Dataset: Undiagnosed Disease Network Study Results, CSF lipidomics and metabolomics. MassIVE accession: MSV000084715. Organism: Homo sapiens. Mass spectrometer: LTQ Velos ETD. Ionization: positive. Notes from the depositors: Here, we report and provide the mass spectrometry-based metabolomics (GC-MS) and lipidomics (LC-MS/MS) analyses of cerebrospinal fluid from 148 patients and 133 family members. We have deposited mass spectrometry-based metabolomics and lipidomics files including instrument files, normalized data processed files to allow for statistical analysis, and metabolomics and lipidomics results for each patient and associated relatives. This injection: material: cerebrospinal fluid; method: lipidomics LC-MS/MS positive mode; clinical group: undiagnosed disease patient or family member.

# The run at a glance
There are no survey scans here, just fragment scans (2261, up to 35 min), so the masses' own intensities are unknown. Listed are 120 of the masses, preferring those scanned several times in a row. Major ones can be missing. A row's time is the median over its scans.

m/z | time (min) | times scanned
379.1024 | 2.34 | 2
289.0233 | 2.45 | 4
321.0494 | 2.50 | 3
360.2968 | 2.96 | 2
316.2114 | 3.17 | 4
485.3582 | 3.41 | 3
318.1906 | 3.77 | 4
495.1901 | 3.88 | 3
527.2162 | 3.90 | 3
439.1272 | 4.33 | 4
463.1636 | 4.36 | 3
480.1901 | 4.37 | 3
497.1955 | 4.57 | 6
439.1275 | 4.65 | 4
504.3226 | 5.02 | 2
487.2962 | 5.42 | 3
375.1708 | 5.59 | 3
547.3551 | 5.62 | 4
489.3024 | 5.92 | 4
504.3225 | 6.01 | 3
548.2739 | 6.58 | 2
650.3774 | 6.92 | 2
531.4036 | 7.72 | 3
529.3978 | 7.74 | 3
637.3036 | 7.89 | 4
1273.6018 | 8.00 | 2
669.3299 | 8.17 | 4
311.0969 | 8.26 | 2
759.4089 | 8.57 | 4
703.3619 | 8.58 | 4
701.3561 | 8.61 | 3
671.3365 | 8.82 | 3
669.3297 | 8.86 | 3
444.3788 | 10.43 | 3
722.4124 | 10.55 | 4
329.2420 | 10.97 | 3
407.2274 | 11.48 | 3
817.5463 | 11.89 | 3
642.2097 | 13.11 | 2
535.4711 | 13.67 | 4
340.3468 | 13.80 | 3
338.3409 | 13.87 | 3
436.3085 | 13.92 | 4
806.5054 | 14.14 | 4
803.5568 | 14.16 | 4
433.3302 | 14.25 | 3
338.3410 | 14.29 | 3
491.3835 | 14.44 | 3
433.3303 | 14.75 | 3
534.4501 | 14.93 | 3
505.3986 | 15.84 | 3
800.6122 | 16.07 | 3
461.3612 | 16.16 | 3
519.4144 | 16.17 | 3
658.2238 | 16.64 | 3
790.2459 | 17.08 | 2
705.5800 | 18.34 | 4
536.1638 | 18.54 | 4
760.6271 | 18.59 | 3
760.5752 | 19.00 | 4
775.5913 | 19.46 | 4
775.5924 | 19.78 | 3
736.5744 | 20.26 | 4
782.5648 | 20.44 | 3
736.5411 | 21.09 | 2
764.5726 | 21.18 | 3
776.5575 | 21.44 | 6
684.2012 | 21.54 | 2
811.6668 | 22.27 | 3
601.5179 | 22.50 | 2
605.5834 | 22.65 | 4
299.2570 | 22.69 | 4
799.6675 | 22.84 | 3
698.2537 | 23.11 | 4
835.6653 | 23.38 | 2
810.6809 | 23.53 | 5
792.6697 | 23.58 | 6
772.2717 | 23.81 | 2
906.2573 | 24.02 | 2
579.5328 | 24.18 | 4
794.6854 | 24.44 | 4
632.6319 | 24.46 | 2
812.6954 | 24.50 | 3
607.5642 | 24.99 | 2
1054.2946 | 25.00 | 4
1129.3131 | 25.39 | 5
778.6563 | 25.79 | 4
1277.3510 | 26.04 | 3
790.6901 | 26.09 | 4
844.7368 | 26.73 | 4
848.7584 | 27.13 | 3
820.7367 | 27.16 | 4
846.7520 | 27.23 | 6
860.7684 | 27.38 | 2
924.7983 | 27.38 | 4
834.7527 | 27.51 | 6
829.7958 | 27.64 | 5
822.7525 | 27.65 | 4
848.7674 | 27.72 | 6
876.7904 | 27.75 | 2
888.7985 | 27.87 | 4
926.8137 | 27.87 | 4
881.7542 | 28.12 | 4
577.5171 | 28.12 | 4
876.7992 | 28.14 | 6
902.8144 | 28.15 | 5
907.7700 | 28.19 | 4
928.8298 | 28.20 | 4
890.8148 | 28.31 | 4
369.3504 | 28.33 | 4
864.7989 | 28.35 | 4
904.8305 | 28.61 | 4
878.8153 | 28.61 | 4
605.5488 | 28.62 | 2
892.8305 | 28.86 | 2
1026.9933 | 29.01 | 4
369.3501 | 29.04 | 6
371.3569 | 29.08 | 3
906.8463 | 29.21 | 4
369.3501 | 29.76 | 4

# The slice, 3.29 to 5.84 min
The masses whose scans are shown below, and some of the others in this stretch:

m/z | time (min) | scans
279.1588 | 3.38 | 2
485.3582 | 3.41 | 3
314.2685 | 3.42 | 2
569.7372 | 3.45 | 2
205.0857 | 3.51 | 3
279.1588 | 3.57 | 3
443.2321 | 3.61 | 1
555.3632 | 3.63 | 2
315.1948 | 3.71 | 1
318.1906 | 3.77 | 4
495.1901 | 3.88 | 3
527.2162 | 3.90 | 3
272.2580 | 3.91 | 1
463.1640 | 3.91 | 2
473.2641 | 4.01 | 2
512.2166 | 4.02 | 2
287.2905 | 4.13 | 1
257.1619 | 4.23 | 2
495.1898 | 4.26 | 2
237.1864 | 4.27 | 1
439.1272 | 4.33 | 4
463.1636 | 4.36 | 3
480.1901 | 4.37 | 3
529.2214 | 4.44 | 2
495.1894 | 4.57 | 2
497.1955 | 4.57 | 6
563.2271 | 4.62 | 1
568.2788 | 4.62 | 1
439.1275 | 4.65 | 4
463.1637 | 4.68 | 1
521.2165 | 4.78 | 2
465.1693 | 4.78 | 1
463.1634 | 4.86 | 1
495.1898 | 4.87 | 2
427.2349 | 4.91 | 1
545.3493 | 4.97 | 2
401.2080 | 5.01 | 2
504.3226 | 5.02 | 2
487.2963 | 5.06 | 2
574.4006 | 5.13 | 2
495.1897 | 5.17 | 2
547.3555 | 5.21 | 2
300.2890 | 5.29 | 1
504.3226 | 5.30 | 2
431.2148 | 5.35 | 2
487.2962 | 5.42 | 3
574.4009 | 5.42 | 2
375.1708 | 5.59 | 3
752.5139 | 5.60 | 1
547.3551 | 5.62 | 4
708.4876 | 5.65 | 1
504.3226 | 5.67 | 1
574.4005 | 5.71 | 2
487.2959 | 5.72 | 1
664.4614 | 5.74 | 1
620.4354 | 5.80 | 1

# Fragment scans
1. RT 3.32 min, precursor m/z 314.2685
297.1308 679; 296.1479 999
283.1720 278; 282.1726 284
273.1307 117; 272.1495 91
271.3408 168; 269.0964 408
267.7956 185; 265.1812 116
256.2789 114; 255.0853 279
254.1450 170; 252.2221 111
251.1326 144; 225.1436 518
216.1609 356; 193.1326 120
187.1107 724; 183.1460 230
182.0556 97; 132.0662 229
Best ion formula, uncertain: C18H36NO3+. Much of the strong signal is not assigned to this ion.

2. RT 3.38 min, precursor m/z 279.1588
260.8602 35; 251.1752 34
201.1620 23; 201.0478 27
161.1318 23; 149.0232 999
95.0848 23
C16H23O4+; most likely C16H22O4 as [M+H]+. No structure assigned. Class: Benzene and substituted derivatives. This scan alone may not settle the call.
Peak assignments: m/z 149.0232 C8H5O3+ (C8H18O lost)

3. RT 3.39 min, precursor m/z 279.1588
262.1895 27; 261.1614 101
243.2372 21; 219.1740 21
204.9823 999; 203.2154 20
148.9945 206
Best ion formula, uncertain: C16H23O4+. This scan alone may not settle the call. Much of the strong signal is not assigned to this ion.

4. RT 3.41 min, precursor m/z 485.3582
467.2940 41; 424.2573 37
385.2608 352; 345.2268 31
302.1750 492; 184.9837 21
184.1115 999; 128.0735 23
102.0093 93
C26H49N2O6+; most likely C26H48N2O6 as [M+H]+. No structure assigned. This scan alone may not settle the call.
Peak assignments: m/z 385.2608 C24H35NO3+• | m/z 184.1115 C13H14N+
Chance of each structure for C26H48N2O6 [M+H]+: CC1(C)CC(OC(=O)CCC(=O)OC2CC(C)(C)N(CCO)C(C)(C)C2)CC(C)(C)N1CCO (44%) | CCON1C(C)(C)CC(OC(=O)CCC(=O)OC2CC(C)(C)N(OCC)C(C)(C)C2)CC1(C)C (5%) | other (51%)

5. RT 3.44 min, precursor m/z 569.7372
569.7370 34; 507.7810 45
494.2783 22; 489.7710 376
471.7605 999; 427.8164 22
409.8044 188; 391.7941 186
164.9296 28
Likely inorganic or metal-containing ion.

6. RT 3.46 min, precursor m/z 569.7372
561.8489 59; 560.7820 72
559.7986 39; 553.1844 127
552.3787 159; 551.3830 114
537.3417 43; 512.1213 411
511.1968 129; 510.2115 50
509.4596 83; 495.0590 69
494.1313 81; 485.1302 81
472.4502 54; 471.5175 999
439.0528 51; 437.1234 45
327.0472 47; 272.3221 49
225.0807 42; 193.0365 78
Likely inorganic or metal-containing ion. This scan alone may not settle the call.

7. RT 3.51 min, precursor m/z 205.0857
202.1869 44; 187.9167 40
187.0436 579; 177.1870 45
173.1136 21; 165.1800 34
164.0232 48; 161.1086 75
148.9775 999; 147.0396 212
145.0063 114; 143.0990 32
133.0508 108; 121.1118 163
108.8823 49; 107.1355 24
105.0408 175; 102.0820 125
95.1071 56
Best ion formula, uncertain: C12H13O3+. This scan alone may not settle the call. Much of the strong signal is not assigned to this ion.

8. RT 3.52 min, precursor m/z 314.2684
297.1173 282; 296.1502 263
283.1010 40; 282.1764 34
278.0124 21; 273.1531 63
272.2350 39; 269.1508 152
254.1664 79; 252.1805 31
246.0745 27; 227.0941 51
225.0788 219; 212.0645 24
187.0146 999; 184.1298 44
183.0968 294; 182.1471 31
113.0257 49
Best ion formula, uncertain: C18H36NO3+. Much of the strong signal is not assigned to this ion.

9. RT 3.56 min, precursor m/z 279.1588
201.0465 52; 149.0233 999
C16H23O4+; most likely C16H22O4 as [M+H]+. No structure assigned. Class: Benzene and substituted derivatives. This scan alone may not settle the call.
Peak assignments: m/z 149.0233 C8H5O3+ (C8H18O lost)

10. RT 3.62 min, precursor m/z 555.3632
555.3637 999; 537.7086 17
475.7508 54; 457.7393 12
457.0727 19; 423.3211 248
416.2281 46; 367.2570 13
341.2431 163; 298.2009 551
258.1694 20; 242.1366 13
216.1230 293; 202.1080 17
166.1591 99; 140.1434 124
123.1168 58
Best ion formula, uncertain: C29H51N2O8+. This scan alone may not settle the call.
Peak assignments: m/z 555.3637 C29H51N2O8+ precursor | m/z 423.3211 C24H43N2O4+ (C5H8O4 lost) | m/z 416.2281 C20H34NO8+ (C9H17N lost) | m/z 341.2431 C18H33N2O4+ | m/z 298.2009 C16H28NO4+ | m/z 216.1230 C10H18NO4+ | m/z 166.1591 C11H20N+ | m/z 140.1434 C9H18N+ | m/z 123.1168 C9H15+

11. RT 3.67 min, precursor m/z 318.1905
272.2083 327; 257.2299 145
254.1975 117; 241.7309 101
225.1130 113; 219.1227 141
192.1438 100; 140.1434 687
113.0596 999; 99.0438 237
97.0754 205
The ion is C15H28NO6+. This scan alone may not settle the call.
Peak assignments: m/z 219.1227 C10H19O5+ (C5H9NO lost) | m/z 113.0596 C6H9O2+ | m/z 99.0438 C5H7O2+

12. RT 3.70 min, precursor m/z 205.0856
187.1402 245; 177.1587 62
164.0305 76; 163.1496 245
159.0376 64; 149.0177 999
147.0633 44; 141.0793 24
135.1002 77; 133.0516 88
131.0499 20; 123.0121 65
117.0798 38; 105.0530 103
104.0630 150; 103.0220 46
Best ion formula, uncertain: C12H13O3+. This scan alone may not settle the call. Much of the strong signal is not assigned to this ion.

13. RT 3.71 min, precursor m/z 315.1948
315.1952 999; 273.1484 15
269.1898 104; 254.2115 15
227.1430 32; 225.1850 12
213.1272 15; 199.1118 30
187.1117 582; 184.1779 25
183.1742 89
Level 2: 1,4a-dimethyl-9-oxo-7-propan-2-yl-3,4,10,10a-tetrahydro-2H-phenanthrene-1-carboxylic acid | C20H26O3 | [M+H]+ | c1(C(C)C)ccc2c(c1)C(=O)CC1C(C)(C(=O)O)CCCC21C. Compound class: Prenol lipids.
Peak assignments: m/z 315.1952 C20H27O3+ precursor | m/z 273.1484 C17H21O3+ (C3H6 lost) | m/z 269.1898 C19H25O+ (CH2O2 lost) | m/z 227.1430 C16H19O+ (C4H8O2 lost) | m/z 213.1272 C15H17O+ (C5H10O2 lost) | m/z 199.1118 C14H15O+ (C6H12O2 lost) | m/z 187.1117 C13H15O+ (C7H12O2 lost)

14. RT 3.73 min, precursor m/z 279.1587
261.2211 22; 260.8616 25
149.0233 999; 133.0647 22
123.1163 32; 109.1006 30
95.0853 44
Tentatively Dibutyl phthalate, CCCCOC(=O)c1ccccc1C(=O)OCCCC or a related isomer (C16H22O4, [M+H]+). Class: Benzene and substituted derivatives.
Peak assignments: m/z 149.0233 C8H5O3+ (C8H18O lost) | m/z 95.0853 C7H11+ (C9H12O4 lost)

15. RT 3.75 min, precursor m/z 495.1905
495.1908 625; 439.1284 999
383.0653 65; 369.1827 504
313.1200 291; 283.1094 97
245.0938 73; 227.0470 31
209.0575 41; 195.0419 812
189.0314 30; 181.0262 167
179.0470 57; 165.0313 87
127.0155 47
Losses from the precursor: C4H8 to 439.1284. Formula candidates: C21H37O9P2+ 0.52. If right, neutral C21H36O9P2, [M+H]+. Under C21H37O9P2+: fragments: 439.1284 C17H29O9P2+, 383.0653 C13H21O9P2+, 369.1827 C19H30O5P+, 313.1200 C15H22O5P+, 283.1094 C14H20O4P+, 245.0938 C11H18O4P+, 209.0575 C7H14O5P+, 195.0419 C6H12O5P+, 181.0262 C5H10O5P+, 179.0470 C6H12O4P+, 165.0313 C5H10O4P+, 127.0155 C2H8O4P+. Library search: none.

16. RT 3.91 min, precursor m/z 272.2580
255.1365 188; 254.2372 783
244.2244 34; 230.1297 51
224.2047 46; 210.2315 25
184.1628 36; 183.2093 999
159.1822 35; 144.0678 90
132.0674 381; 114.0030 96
Best ion formula, uncertain: C16H34NO2+.

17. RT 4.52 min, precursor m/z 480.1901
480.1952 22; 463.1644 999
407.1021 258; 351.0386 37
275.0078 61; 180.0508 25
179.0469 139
Losses from the precursor: NH3 to 463.1644. Formula candidates: C29H26N3O4+ 0.76. Under C29H26N3O4+: fragments: 463.1644 C29H23N2O4+, 407.1021 C25H15N2O4+. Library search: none.

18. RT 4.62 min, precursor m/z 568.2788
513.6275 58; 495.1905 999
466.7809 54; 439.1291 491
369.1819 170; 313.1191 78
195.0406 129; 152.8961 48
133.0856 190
Low-mass fragments fit 133.0856 C6H13O3+. Possible markers: 133.0856 (polyethylene glycol unit). Formula candidates: C34H38N3O5+ 0.27. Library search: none.

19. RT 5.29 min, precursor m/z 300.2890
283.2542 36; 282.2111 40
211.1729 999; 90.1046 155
The ion is C18H38NO2+.

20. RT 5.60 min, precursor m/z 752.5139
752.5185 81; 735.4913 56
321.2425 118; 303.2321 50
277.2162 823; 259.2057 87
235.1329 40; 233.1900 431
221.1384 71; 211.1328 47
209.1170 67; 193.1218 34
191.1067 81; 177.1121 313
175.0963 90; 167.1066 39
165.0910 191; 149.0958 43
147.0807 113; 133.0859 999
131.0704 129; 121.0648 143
C38H74NO13+; most likely C38H70O13 as [M+NH4]+. No structure assigned.
Peak assignments: m/z 752.5185 C38H74NO13+ precursor | m/z 321.2425 C20H33O3+ | m/z 303.2321 C20H31O2+ | m/z 277.2162 C18H29O2+ | m/z 259.2057 C18H27O+ | m/z 233.1900 C16H25O+ | m/z 221.1384 C10H21O5+ | m/z 211.1328 C12H19O3+ | m/z 209.1170 C12H17O3+ | m/z 191.1067 C12H15O2+ | m/z 177.1121 C8H17O4+ | m/z 175.0963 C8H15O4+ | m/z 165.0910 C10H13O2+ | m/z 149.0958 C10H13O+ | m/z 147.0807 C10H11O+ | m/z 133.0859 C6H13O3+ | m/z 131.0704 C6H11O3+ | m/z 121.0648 C8H9O+
Chance of each structure for C38H70O13 [M+NH4]+: CC(C)(C)CC(C)(C)c1ccc(OCCOCCOCCOCCOCCOCCOCCOCCOCCOCCOCCOCCO)cc1 (48%) | CCCCCCCCc1ccc(OCCOCCOCCOCCOCCOCCOCCOCCOCCOCCOCCOCCO)cc1 (12%) | other (40%)

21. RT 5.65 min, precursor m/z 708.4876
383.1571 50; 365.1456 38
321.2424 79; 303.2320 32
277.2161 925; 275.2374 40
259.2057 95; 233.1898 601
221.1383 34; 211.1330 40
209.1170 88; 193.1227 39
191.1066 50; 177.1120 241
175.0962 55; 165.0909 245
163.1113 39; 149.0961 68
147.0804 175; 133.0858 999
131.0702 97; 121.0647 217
C36H70NO12+; most likely C36H66O12 as [M+NH4]+. No structure assigned.
Peak assignments: m/z 321.2424 C20H33O3+ | m/z 277.2161 C18H29O2+ | m/z 275.2374 C19H31O+ | m/z 259.2057 C18H27O+ | m/z 233.1898 C16H25O+ | m/z 209.1170 C12H17O3+ | m/z 191.1066 C12H15O2+ | m/z 177.1120 C8H17O4+ | m/z 175.0962 C8H15O4+ | m/z 165.0909 C10H13O2+ | m/z 149.0961 C10H13O+ | m/z 147.0804 C10H11O+ | m/z 133.0858 C6H13O3+ | m/z 131.0702 C6H11O3+ | m/z 121.0647 C8H9O+
Chance of each structure for C36H66O12 [M+NH4]+: Octoxynol-11, CC(C)(C)CC(C)(C)c1ccc(OCCOCCOCCOCCOCCOCCOCCOCCOCCOCCOCCO)cc1 (44%) | CCCCCCCCc1ccc(OCCOCCOCCOCCOCCOCCOCCOCCOCCOCCOCCO)cc1 (20%) | other (36%)

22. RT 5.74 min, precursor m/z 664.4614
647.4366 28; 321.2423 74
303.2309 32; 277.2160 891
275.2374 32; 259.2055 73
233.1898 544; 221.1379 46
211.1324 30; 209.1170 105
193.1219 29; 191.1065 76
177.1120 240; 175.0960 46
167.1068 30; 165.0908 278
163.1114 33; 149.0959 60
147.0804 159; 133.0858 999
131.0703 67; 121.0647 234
C34H66NO11+; most likely C34H62O11 as [M+NH4]+. No structure assigned.
Peak assignments: m/z 321.2423 C20H33O3+ | m/z 277.2160 C18H29O2+ | m/z 259.2055 C18H27O+ | m/z 233.1898 C16H25O+ | m/z 221.1379 C10H21O5+ | m/z 209.1170 C12H17O3+ | m/z 191.1065 C12H15O2+ | m/z 177.1120 C8H17O4+ | m/z 175.0960 C8H15O4+ | m/z 165.0908 C10H13O2+ | m/z 149.0959 C10H13O+ | m/z 147.0804 C10H11O+ | m/z 133.0858 C6H13O3+ | m/z 131.0703 C6H11O3+ | m/z 121.0647 C8H9O+
Chance of each structure for C34H62O11 [M+NH4]+: Oxtoxynol-10, CC(C)(C)CC(C)(C)c1ccc(OCCOCCOCCOCCOCCOCCOCCOCCOCCOCCO)cc1 (47%) | CCCCCCCCc1ccc(OCCOCCOCCOCCOCCOCCOCCOCCOCCOCCO)cc1 (9%) | CCCCCC(C)(C)c1ccc(OCCOCCOCCOCCOCCOCCOCCOCCOCCOCCO)cc1 (3%) | other (41%)

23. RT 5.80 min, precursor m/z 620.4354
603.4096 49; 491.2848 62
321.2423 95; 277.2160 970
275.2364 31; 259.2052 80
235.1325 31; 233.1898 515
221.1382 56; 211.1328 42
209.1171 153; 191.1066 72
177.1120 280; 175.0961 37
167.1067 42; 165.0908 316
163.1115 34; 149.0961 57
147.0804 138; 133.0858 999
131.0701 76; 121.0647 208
C32H62NO10+; most likely C32H58O10 as [M+NH4]+. No structure assigned. Class: Benzene and substituted derivatives.
Peak assignments: m/z 603.4096 C32H59O10+ (NH3 lost) | m/z 491.2848 C24H43O10+ (C8H19N lost) | m/z 321.2423 C20H33O3+ | m/z 277.2160 C18H29O2+ | m/z 259.2052 C18H27O+ | m/z 233.1898 C16H25O+ | m/z 221.1382 C10H21O5+ | m/z 211.1328 C12H19O3+ | m/z 209.1171 C12H17O3+ | m/z 191.1066 C12H15O2+ | m/z 177.1120 C8H17O4+ | m/z 167.1067 C10H15O2+ | m/z 165.0908 C10H13O2+ | m/z 149.0961 C10H13O+ | m/z 147.0804 C10H11O+ | m/z 133.0858 C6H13O3+ | m/z 131.0701 C6H11O3+ | m/z 121.0647 C8H9O+
Chance of each structure for C32H58O10 [M+NH4]+: Igepal CA, CC(C)(C)CC(C)(C)c1ccc(OCCOCCOCCOCCOCCOCCOCCOCCOCCO)cc1 (44%) | CCCCCCCCc1ccc(OCCOCCOCCOCCOCCOCCOCCOCCOCCO)cc1 (14%) | other (42%)

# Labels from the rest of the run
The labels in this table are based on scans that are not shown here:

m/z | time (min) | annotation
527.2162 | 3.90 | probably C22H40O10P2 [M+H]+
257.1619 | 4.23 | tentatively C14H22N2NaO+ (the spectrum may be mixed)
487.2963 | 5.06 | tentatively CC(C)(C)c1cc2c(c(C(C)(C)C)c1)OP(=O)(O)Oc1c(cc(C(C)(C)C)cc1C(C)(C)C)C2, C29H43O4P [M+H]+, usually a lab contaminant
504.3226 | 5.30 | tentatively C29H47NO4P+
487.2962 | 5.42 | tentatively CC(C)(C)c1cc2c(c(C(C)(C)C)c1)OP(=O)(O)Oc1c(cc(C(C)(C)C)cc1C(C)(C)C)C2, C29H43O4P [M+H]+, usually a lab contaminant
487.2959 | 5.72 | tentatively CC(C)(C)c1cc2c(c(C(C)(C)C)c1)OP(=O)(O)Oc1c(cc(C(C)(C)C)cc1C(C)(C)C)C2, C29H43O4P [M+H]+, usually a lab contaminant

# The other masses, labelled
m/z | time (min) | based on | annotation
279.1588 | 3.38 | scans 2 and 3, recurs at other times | probably C16H22O4 [M+H]+ (perhaps background, or a peak's tail)
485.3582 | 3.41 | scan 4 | probably C26H48N2O6 [M+H]+
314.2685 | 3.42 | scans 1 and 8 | tentatively C18H36NO3+ (the spectrum may be mixed)
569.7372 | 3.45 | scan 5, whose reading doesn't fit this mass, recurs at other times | no label (perhaps background, or a peak's tail)
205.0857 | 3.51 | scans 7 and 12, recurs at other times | tentatively C12H13O3+ (the spectrum may be mixed) (perhaps background, or a peak's tail)
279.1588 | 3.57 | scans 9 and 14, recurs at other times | tentatively Dibutyl phthalate or an isomer, C16H22O4 [M+H]+, usually a lab contaminant (perhaps background, or a peak's tail)
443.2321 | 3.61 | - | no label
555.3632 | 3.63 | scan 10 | tentatively C29H51N2O8+
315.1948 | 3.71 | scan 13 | putatively 1,4a-dimethyl-9-oxo-7-propan-2-yl-3,4,10,10a-tetrahydro-2H-phenanthrene-1-carboxylic acid, C20H26O3 [M+H]+
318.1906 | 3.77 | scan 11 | probably C15H28NO6+
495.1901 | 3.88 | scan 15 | no label
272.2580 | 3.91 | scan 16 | tentatively C16H34NO2+
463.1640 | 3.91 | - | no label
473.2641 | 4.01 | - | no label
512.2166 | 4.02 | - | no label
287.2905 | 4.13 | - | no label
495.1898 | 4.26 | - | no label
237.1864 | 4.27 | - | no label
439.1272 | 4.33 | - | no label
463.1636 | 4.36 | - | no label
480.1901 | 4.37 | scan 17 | no label
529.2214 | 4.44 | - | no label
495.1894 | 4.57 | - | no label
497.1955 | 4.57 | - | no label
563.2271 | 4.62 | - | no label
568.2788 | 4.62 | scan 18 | no label
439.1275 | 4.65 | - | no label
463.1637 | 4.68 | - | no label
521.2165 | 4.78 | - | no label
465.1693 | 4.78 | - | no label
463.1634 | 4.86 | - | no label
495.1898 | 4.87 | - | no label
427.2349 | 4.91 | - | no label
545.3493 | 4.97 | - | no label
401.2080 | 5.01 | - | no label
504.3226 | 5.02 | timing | probably [M+NH4]+ of the molecule that gives 487.2963 (C29H43O4P), usually a lab contaminant
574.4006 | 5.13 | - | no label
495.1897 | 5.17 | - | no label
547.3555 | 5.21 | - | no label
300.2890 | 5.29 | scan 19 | probably C18H38NO2+
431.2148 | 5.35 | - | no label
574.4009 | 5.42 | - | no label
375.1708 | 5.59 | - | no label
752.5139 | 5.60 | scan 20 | probably C38H70O13 [M+NH4]+
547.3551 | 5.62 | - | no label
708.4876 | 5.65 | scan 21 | probably C36H66O12 [M+NH4]+
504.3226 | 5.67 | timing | probably [M+NH4]+ of the molecule that gives 487.2959 (C29H43O4P), usually a lab contaminant
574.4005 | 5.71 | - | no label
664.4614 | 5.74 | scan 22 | probably C34H62O11 [M+NH4]+
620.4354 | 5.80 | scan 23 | probably C32H58O10 [M+NH4]+

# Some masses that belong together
- At 5.06 min, 2 masses probably come from one molecule, tentatively CC(C)(C)c1cc2c(c(C(C)(C)C)c1)OP(=O)(O)Oc1c(cc(C(C)(C)C)cc1C(C)(C)C)C2 (C29H43O4P), usually a lab contaminant: 487.2963 [M+H]+ and 504.3226 [M+NH4]+.
- At 5.72 min, 2 masses probably come from one molecule, tentatively CC(C)(C)c1cc2c(c(C(C)(C)C)c1)OP(=O)(O)Oc1c(cc(C(C)(C)C)cc1C(C)(C)C)C2 (C29H43O4P), usually a lab contaminant: 487.2959 [M+H]+ and 504.3226 [M+NH4]+.